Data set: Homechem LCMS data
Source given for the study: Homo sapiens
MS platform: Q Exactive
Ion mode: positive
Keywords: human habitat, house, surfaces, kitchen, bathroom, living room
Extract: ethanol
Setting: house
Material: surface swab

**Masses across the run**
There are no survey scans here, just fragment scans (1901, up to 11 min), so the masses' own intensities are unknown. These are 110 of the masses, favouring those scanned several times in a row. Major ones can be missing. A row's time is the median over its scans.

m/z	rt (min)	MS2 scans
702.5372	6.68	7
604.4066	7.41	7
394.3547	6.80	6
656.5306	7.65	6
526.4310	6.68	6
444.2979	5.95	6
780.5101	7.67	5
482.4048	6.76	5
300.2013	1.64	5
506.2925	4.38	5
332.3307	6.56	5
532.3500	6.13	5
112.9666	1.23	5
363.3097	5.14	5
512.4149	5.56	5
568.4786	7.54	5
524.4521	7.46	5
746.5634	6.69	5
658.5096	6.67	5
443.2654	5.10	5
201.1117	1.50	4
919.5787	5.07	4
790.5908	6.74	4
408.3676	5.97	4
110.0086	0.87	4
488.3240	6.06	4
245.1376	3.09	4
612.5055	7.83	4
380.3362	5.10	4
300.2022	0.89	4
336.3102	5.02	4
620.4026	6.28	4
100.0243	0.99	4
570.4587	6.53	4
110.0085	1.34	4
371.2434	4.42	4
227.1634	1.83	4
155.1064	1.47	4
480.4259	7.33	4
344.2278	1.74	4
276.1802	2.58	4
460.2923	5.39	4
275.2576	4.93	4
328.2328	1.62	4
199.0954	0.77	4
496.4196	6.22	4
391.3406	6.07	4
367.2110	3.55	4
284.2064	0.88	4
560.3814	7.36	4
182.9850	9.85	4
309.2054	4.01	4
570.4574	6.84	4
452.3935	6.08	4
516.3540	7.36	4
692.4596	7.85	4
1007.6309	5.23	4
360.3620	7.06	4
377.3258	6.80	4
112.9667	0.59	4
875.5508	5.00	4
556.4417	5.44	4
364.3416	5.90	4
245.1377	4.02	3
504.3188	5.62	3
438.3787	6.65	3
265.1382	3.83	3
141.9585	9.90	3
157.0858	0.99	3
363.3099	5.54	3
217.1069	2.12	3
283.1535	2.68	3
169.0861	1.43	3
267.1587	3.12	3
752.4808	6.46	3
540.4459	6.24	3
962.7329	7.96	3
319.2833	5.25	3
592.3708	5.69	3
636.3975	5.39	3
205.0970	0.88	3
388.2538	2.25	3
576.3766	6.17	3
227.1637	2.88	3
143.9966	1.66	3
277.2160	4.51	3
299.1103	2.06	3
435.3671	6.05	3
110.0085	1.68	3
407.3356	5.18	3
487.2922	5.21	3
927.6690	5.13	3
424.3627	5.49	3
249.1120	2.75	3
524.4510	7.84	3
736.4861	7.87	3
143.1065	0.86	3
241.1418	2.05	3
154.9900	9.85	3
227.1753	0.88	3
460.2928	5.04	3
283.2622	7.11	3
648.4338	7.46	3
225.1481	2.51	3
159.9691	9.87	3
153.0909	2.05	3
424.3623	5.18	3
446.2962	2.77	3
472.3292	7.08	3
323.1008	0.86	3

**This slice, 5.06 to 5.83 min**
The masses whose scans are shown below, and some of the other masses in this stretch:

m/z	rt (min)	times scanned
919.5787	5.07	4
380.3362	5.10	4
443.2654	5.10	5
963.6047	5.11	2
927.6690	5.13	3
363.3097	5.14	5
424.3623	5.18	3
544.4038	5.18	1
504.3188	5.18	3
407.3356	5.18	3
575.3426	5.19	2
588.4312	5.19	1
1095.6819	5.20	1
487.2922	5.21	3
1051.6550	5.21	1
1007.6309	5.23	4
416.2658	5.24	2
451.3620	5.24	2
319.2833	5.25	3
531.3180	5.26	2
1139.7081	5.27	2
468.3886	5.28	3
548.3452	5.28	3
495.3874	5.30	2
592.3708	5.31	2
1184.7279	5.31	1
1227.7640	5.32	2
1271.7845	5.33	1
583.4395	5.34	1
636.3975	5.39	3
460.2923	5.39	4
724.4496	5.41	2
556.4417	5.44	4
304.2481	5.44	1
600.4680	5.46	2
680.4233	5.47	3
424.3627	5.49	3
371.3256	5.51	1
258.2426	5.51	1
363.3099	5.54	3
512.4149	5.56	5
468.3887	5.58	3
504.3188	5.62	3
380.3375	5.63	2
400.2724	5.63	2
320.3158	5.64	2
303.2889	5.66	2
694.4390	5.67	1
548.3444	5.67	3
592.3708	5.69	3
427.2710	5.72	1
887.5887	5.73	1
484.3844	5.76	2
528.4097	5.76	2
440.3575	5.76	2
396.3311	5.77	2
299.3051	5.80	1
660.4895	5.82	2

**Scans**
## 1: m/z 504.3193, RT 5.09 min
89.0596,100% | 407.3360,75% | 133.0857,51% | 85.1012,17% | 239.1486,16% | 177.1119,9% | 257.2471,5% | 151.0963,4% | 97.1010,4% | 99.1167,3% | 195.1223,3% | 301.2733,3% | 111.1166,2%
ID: [M+NH4]+ of C22H46O9S; probably C12-alkyl-5-ethoxy-sulfate, CCCCCCCCCCCCOCCOCCOCCOCCOCCOS(=O)(=O)O or a near isomer. Confidence 0.74.
Peak assignments: 85.1012 C6H13+; 89.0596 C4H9O2+; 133.0857 C6H13O3+; 151.0963 C6H15O4+; 177.1119 C8H17O4+; 239.1486 C10H23O6+; 257.2471 C16H33O2+; 407.3360 C22H47O6+ (H3NO3S lost)

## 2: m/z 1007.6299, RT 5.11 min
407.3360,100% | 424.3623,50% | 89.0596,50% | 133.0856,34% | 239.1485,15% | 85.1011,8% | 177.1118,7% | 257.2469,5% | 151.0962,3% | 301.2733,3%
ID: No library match. Formula: undetermined. Fragments with one fitting formula: 133.0856 C6H13O3+, 89.0596 C4H9O2+, 85.1011 C6H13+.

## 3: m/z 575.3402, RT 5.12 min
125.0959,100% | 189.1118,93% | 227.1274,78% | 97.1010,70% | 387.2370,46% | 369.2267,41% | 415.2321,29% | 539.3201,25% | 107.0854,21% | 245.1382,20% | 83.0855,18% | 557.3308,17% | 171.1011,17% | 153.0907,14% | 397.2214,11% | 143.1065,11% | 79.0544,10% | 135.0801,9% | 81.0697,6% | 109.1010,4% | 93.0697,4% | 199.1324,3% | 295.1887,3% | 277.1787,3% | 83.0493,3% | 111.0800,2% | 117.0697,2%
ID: Ion formula probably C29H51O11+.
Peak assignments: 79.0544 C6H7+; 81.0697 C6H9+; 83.0855 C6H11+; 93.0697 C7H9+; 97.1010 C7H13+; 107.0854 C8H11+; 109.1010 C8H13+; 125.0959 C8H13O+; 135.0801 C9H11O+; 143.1065 C8H15O2+; 153.0907 C9H13O2+; 171.1011 C9H15O3+; 189.1118 C9H17O4+; 227.1274 C12H19O4+; 245.1382 C12H21O5+; 369.2267 C20H33O6+; 387.2370 C20H35O7+; 397.2214 C21H33O7+; 415.2321 C21H35O8+; 539.3201 C29H47O9+ (2 H2O lost); 557.3308 C29H49O10+ (H2O lost)

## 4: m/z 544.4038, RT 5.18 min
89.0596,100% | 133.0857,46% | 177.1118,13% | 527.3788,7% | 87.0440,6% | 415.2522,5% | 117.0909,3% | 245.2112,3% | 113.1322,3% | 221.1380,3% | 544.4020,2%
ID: [M+NH4]+ of C26H54O10; best candidate, uncertain: CCCCCCCCOCCOCCOCCOCCOCCOCCOCCOCCOCCO. Confidence 0.66.
Peak assignments: 87.0440 C4H7O2+; 89.0596 C4H9O2+; 133.0857 C6H13O3+; 177.1118 C8H17O4+; 415.2522 C18H39O10+; 527.3788 C26H55O10+ (NH3 lost); 544.4020 C26H58NO10+ (precursor)
Possible structures for C26H54O10 [M+NH4]+ (probability): CCCCCCCCOCCOCCOCCOCCOCCOCCOCCOCCOCCO (66%); CCCCC(CC)COCCOCCOCCOCCOCCOCCOCCOCCOCCO (4%); not listed (30%)

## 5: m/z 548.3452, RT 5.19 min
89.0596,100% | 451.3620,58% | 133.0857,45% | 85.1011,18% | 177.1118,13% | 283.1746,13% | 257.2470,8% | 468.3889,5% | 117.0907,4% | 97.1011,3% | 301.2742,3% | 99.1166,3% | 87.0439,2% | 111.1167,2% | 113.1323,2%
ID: [M+NH4]+ of C24H50O10S; a weak lead is CCCCCCCCCCCCOCCOCCOCCOCCOCCOCCOS(=O)(=O)O or something close to it. Confidence 0.70. Likely class: Organic sulfuric acids and derivatives.
Peak assignments: 85.1011 C6H13+; 89.0596 C4H9O2+; 133.0857 C6H13O3+; 177.1118 C8H17O4+; 257.2470 C16H33O2+; 283.1746 C12H27O7+; 451.3620 C24H51O7+ (H3NO3S lost)

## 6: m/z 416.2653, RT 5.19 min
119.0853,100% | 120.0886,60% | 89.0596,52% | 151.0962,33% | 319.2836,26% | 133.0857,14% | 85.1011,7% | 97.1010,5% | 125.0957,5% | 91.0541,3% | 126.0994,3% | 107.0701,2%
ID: [M+NH4]+ of C18H38O7S; a weak lead is 2-[2-(2-dodecoxyethoxy)ethoxy]ethyl hydrogen sulfate, CCCCCCCCCCCCOCCOCCOCCOS(=O)(=O)O or something close to it. Confidence 0.64.
Peak assignments: 85.1011 C6H13+; 89.0596 C4H9O2+; 97.1010 C7H13+; 119.0853 C9H11+; 125.0957 C8H13O+; 133.0857 C6H13O3+; 151.0962 C6H15O4+; 319.2836 C18H39O4+ (H3NO3S lost)

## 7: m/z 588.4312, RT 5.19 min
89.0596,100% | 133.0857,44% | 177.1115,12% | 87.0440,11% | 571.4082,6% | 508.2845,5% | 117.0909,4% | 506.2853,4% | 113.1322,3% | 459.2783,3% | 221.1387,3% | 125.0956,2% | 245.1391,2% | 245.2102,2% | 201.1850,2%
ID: Ion C28H62NO11+, likely [M+NH4]+ of C28H58O11; structure open. Confidence 0.95.
Peak assignments: 87.0440 C4H7O2+; 89.0596 C4H9O2+; 117.0909 C6H13O2+; 133.0857 C6H13O3+; 177.1115 C8H17O4+
Possible structures for C28H58O11 [M+NH4]+ (probability): CCCCCCCCOCCOCCOCCOCCOCCOCCOCCOCCOCCOCCO (35%); CCCCC(CC)COCCOCCOCCOCCOCCOCCOCCOCCOCCOCCO (7%); not listed (58%)

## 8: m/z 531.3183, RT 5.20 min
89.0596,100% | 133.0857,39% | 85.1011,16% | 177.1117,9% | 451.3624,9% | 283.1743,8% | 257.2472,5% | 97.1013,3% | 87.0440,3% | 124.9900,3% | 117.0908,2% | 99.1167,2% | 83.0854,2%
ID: Appears at about the same time as scan 5, and the two masses fit one molecule, C24H50O10S, as [M+NH4]+ there and [M+H]+ here. [M+H]+ of C24H50O10S; a weak lead is CCCCCCCCCCCCOCCOCCOCCOCCOCCOCCOS(=O)(=O)O or something close to it. Confidence 0.60.
Peak assignments: 85.1011 C6H13+; 89.0596 C4H9O2+; 133.0857 C6H13O3+; 177.1117 C8H17O4+; 257.2472 C16H33O2+; 283.1743 C12H27O7+; 451.3624 C24H51O7+ (SO3 lost)

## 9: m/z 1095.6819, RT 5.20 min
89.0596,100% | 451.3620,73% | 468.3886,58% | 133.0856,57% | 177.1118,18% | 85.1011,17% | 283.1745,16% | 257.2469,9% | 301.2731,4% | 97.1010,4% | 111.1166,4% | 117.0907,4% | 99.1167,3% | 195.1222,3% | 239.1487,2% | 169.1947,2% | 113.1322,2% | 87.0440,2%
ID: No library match. Formula: undetermined. Fragments with one fitting formula: 133.0856 C6H13O3+, 89.0596 C4H9O2+, 85.1011 C6H13+.

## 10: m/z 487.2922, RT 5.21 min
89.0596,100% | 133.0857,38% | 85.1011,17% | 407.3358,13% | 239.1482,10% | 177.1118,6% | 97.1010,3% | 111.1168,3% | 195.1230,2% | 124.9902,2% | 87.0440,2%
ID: Appears at about the same time as scan 1, and the two masses fit one molecule, C22H46O9S, as [M+NH4]+ there and [M+H]+ here. [M+H]+ of C22H46O9S; a weak lead is C12-alkyl-5-ethoxy-sulfate, CCCCCCCCCCCCOCCOCCOCCOCCOCCOS(=O)(=O)O or something close to it. Confidence 0.62.
Peak assignments: 85.1011 C6H13+; 89.0596 C4H9O2+; 133.0857 C6H13O3+; 177.1118 C8H17O4+; 239.1482 C10H23O6+; 407.3358 C22H47O6+ (SO3 lost)

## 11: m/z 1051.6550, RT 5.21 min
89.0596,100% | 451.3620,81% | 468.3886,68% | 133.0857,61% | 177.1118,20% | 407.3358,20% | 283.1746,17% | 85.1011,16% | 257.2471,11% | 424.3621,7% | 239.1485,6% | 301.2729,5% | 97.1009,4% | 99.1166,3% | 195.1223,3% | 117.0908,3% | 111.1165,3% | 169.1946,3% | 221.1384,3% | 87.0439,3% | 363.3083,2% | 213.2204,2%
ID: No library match. Formula: undetermined. Fragments with one fitting formula: 133.0857 C6H13O3+, 89.0596 C4H9O2+, 85.1011 C6H13+.

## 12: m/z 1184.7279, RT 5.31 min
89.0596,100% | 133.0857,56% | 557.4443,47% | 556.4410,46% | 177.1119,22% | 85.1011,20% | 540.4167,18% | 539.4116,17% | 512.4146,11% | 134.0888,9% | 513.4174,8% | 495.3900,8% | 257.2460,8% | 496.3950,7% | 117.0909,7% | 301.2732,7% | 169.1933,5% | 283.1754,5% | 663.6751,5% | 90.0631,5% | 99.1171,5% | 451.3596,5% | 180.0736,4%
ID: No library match. Formula: undetermined. Fragments with one fitting formula: 133.0857 C6H13O3+, 117.0909 C6H13O2+, 89.0596 C4H9O2+, 85.1011 C6H13+.

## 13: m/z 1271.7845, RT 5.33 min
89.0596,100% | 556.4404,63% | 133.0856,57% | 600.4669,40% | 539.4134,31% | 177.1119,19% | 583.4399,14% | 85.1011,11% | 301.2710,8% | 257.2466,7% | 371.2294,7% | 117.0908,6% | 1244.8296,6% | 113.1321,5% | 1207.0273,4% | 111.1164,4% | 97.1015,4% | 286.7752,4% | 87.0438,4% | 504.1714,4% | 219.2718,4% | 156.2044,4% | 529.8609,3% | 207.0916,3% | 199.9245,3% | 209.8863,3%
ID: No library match. Formula: undetermined. Fragments with one fitting formula: 133.0856 C6H13O3+, 117.0908 C6H13O2+, 89.0596 C4H9O2+, 85.1011 C6H13+.

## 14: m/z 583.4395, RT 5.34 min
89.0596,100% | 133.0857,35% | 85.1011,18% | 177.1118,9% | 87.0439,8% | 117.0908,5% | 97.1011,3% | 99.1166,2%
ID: Polidocanol, CCCCCCCCCCCCOCCOCCOCCOCCOCCOCCOCCOCCOCCO or a close isomer (C30H62O10, [M+H]+). Confidence 0.92.
Peak assignments: 85.1011 C6H13+; 87.0439 C4H7O2+; 89.0596 C4H9O2+; 117.0908 C6H13O2+; 133.0857 C6H13O3+; 177.1118 C8H17O4+
Possible structures for C30H62O10 [M+H]+ (probability): Polidocanol, CCCCCCCCCCCCOCCOCCOCCOCCOCCOCCOCCOCCOCCO (41%); not listed (59%)

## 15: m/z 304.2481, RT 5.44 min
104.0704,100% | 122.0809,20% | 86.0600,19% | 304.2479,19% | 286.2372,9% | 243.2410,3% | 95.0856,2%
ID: Ion C16H34NO4+, likely [M+H]+ of C16H33NO4; structure open. Confidence 0.97.
Peak assignments: 86.0600 C4H8NO+; 104.0704 C4H10NO2+; 122.0809 C4H12NO3+; 286.2372 C16H32NO3+ (H2O lost); 304.2479 C16H34NO4+ (precursor)
Possible structures for C16H33NO4 [M+H]+ (probability): [2-amino-3-hydroxy-2-(hydroxymethyl)propyl] dodecanoate, CCCCCCCCCCCC(=O)OCC(N)(CO)CO (13%); N-[1,3-dihydroxy-2-(hydroxymethyl)propan-2-yl]dodecanamide, CCCCCCCCCCCC(=O)NC(CO)(CO)CO (4%); not listed (83%)

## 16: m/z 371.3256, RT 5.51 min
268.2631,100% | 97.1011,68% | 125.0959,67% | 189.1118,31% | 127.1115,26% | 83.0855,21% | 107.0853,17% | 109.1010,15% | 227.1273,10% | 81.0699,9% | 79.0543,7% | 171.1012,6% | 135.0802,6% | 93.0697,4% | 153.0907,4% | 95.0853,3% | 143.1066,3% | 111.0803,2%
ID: Ion formula probably C21H43N2O3+. This scan alone may not settle the call. Confidence 0.70.
Peak assignments: 79.0543 C6H7+; 81.0699 C6H9+; 83.0855 C6H11+; 93.0697 C7H9+; 97.1011 C7H13+; 107.0853 C8H11+; 109.1010 C8H13+; 125.0959 C8H13O+; 127.1115 C8H15O+; 135.0802 C9H11O+; 153.0907 C9H13O2+; 171.1012 C9H15O3+; 268.2631 C17H34NO+

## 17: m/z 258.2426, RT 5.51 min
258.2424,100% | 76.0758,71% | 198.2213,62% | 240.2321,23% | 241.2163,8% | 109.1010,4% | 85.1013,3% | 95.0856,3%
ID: Formula C15H31NO2, ion [M+H]+. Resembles Lauric isopropanolamide (CCCCCCCCCCCC(=O)NCC(C)O) but not peak for peak; possibly an isomer. The spectrum does not place double bonds or branches.
Peak assignments: 76.0758 C3H10NO+; 85.1013 C6H13+; 95.0856 C7H11+; 109.1010 C8H13+; 240.2321 C15H30NO+ (H2O lost); 241.2163 C15H29O2+ (NH3 lost); 258.2424 C15H32NO2+ (precursor)

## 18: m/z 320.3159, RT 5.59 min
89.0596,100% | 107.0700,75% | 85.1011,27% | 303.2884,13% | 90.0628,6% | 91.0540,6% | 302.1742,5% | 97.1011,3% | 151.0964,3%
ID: Ion C18H42NO3+, likely [M+NH4]+ of C18H38O3; structure open. Confidence 0.93.
Peak assignments: 85.1011 C6H13+; 107.0700 C4H11O3+; 303.2884 C18H39O3+ (NH3 lost)
Possible structures for C18H38O3 [M+NH4]+ (probability): 2-(2-tetradecoxyethoxy)ethanol, CCCCCCCCCCCCCCOCCOCCO (25%); CC(C)CCCCCCCCCCCOCCOCCO (in silico) (4%); not listed (71%)

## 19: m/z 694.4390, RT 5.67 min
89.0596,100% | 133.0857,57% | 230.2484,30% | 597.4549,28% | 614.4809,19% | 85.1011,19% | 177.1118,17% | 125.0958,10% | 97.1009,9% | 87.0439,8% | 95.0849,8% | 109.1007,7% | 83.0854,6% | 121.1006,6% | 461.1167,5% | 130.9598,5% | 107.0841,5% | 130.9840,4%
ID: Ion formula probably C31H68NO13S+. Confidence 0.78.
Peak assignments: 83.0854 C6H11+; 85.1011 C6H13+; 87.0439 C4H7O2+; 89.0596 C4H9O2+; 95.0849 C7H11+; 97.1009 C7H13+; 109.1007 C8H13+; 121.1006 C9H13+; 125.0958 C8H13O+; 133.0857 C6H13O3+; 177.1118 C8H17O4+; 230.2484 C14H32NO+; 597.4549 C31H65O10+ (H3NO3S lost)

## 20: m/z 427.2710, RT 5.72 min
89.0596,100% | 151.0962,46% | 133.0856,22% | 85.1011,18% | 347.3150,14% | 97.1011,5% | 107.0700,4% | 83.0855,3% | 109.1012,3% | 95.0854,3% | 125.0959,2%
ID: Ion C20H43O7S+, likely [M+H]+ of C20H42O7S; structure open. Confidence 0.96.
Peak assignments: 85.1011 C6H13+; 89.0596 C4H9O2+; 97.1011 C7H13+; 107.0700 C4H11O3+; 133.0856 C6H13O3+; 151.0962 C6H15O4+; 347.3150 C20H43O4+ (SO3 lost)
Possible structures for C20H42O7S [M+H]+ (probability): 2-[2-(2-tetradecoxyethoxy)ethoxy]ethyl hydrogen sulfate, CCCCCCCCCCCCCCOCCOCCOCCOS(=O)(=O)O (55%); not listed (45%)

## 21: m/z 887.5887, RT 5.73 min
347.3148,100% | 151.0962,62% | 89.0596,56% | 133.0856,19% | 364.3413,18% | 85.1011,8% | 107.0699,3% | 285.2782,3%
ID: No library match. Formula: undetermined. Fragments with one fitting formula: 151.0962 C6H15O4+, 133.0856 C6H13O3+, 89.0596 C4H9O2+, 85.1011 C6H13+.

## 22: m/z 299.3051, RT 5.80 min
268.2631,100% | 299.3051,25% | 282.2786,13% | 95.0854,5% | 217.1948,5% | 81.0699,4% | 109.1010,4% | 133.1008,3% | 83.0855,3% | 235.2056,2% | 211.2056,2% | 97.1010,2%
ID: [M+H]+ of C18H38N2O; a weak lead is N-[3-(methylamino)propyl]tetradecanamide, CCCCCCCCCCCCCC(=O)NCCCNC or something close to it. Confidence 0.52.
Peak assignments: 81.0699 C6H9+; 95.0854 C7H11+; 268.2631 C17H34NO+ (CH5N lost); 282.2786 C18H36NO+ (NH3 lost); 299.3051 C18H39N2O+ (precursor)
Possible structures for C18H38N2O [M+H]+ (probability): N-[3-(methylamino)propyl]tetradecanamide, CCCCCCCCCCCCCC(=O)NCCCNC (38%); not listed (62%)

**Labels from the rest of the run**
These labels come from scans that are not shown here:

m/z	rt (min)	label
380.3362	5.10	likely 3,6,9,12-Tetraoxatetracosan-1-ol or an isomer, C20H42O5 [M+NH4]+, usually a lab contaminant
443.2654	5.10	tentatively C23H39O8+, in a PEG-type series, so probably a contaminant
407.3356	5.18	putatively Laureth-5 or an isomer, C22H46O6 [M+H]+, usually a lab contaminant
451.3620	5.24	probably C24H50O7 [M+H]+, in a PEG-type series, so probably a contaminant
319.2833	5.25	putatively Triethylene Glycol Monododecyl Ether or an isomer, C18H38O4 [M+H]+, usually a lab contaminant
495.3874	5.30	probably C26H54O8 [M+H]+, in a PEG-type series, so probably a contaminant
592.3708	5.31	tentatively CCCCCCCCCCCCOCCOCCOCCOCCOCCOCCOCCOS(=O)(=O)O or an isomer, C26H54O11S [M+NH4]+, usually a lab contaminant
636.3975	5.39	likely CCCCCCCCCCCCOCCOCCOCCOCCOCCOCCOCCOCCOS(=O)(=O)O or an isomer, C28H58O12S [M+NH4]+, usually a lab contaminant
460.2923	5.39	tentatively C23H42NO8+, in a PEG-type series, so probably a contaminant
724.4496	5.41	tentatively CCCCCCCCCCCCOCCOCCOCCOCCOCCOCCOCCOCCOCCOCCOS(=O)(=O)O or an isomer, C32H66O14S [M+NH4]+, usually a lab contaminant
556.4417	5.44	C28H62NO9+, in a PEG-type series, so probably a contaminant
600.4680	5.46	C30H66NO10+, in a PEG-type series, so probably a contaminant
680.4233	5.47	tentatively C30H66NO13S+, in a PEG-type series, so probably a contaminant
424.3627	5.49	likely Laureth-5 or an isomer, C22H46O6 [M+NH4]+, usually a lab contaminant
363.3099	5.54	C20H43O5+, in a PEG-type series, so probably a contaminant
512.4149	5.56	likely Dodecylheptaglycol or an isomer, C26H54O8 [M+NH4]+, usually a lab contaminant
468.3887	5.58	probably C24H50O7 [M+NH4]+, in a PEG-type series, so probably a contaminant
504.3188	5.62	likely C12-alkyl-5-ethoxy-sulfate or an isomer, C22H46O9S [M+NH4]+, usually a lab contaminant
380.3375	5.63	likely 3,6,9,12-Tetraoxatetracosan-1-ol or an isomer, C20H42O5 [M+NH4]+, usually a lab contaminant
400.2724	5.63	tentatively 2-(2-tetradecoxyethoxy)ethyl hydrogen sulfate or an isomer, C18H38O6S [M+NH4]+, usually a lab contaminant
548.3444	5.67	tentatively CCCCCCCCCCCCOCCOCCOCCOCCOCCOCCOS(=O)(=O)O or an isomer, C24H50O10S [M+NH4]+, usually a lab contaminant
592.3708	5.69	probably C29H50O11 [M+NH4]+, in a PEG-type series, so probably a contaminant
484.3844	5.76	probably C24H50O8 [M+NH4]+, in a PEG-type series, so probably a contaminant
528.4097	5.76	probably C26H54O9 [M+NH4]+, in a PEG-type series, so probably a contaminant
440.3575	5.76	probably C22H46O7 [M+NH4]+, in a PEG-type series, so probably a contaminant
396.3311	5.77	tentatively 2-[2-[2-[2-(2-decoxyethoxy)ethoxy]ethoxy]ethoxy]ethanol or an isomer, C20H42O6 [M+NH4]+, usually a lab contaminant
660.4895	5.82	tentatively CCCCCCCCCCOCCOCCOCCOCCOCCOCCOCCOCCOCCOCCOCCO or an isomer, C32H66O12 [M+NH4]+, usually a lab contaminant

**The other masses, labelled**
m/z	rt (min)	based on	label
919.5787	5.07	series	probably a PEG-type polymer or detergent, one of a series with steps of C2H4O
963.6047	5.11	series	probably a PEG-type polymer or detergent, one of a series with steps of C2H4O
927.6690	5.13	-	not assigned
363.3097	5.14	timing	probably [M+H]+ of the molecule that gives 380.3362 (likely 3,6,9,12-Tetraoxatetracosan-1-ol or an isomer), usually a lab contaminant
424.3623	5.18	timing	probably [M+NH4]+ of the molecule that gives 407.3356 (putatively Laureth-5 or an isomer), usually a lab contaminant
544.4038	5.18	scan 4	tentatively CCCCCCCCOCCOCCOCCOCCOCCOCCOCCOCCOCCO, C26H54O10 [M+NH4]+, usually a lab contaminant
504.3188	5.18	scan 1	likely C12-alkyl-5-ethoxy-sulfate or an isomer, C22H46O9S [M+NH4]+, usually a lab contaminant
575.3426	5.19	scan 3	tentatively C29H51O11+, in a PEG-type series, so probably a contaminant
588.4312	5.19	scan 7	probably C28H58O11 [M+NH4]+, in a PEG-type series, so probably a contaminant
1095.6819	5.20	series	probably a PEG-type polymer or detergent, one of a series with steps of C2H4O
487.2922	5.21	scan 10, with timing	probably [M+H]+ of the molecule that gives 504.3188 (likely C12-alkyl-5-ethoxy-sulfate or an isomer), usually a lab contaminant
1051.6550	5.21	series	probably a PEG-type polymer or detergent, one of a series with steps of C2H4O
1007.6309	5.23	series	probably a PEG-type polymer or detergent, one of a series with steps of C2H4O
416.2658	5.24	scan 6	tentatively 2-[2-(2-dodecoxyethoxy)ethoxy]ethyl hydrogen sulfate or an isomer, C18H38O7S [M+NH4]+, usually a lab contaminant
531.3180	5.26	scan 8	tentatively CCCCCCCCCCCCOCCOCCOCCOCCOCCOCCOS(=O)(=O)O or an isomer, C24H50O10S [M+H]+, usually a lab contaminant
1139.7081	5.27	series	probably a PEG-type polymer or detergent, one of a series with steps of C2H4O
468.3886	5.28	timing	probably [M+NH4]+ of the molecule that gives 451.3620 (C24H50O7), in a PEG-type series, so probably a contaminant
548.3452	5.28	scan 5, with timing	probably [M+NH4]+ of the molecule that gives 531.3180 (tentatively CCCCCCCCCCCCOCCOCCOCCOCCOCCOCCOS(=O)(=O)O or an isomer), usually a lab contaminant
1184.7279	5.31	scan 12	not assigned
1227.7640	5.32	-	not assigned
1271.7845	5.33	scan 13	not assigned
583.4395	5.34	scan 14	Polidocanol or an isomer, C30H62O10 [M+H]+, usually a lab contaminant
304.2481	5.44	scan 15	probably C16H33NO4 [M+H]+
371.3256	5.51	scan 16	tentatively C21H43N2O3+
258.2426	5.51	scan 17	tentatively Lauric isopropanolamide or an isomer, C15H31NO2 [M+H]+
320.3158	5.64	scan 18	probably C18H38O3 [M+NH4]+, in a PEG-type series, so probably a contaminant
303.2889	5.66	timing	probably [M+H]+ of the molecule that gives 320.3158 (C18H38O3), in a PEG-type series, so probably a contaminant
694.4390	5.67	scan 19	tentatively C31H68NO13S+
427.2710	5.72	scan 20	probably C20H42O7S [M+H]+, in a PEG-type series, so probably a contaminant
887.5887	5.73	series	probably a PEG-type polymer or detergent, one of a series with steps of C2H4O
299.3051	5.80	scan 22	tentatively N-[3-(methylamino)propyl]tetradecanamide or an isomer, C18H38N2O [M+H]+, usually a lab contaminant

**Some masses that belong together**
- At 5.10 min, 2 masses probably come from one molecule, likely 3,6,9,12-Tetraoxatetracosan-1-ol or an isomer (C20H42O5), usually a lab contaminant: 380.3362 [M+NH4]+ and 363.3097 [M+H]+.
- At 5.18 min, 2 masses probably come from one molecule, likely C12-alkyl-5-ethoxy-sulfate or an isomer (C22H46O9S), usually a lab contaminant: 504.3188 [M+NH4]+ and 487.2922 [M+H]+.
- At 5.18 min, 2 masses probably come from one molecule, putatively Laureth-5 or an isomer (C22H46O6), usually a lab contaminant: 407.3356 [M+H]+ and 424.3623 [M+NH4]+.
- At 5.24 min, 2 masses probably come from one molecule, C24H50O7, in a PEG-type series, so probably a contaminant: 451.3620 [M+H]+ and 468.3886 [M+NH4]+.
- At 5.26 min, 2 masses probably come from one molecule, tentatively CCCCCCCCCCCCOCCOCCOCCOCCOCCOCCOS(=O)(=O)O or an isomer (C24H50O10S), usually a lab contaminant: 531.3180 [M+H]+ and 548.3452 [M+NH4]+.
- At 5.64 min, 2 masses probably come from one molecule, C18H38O3, in a PEG-type series, so probably a contaminant: 320.3158 [M+NH4]+ and 303.2889 [M+H]+.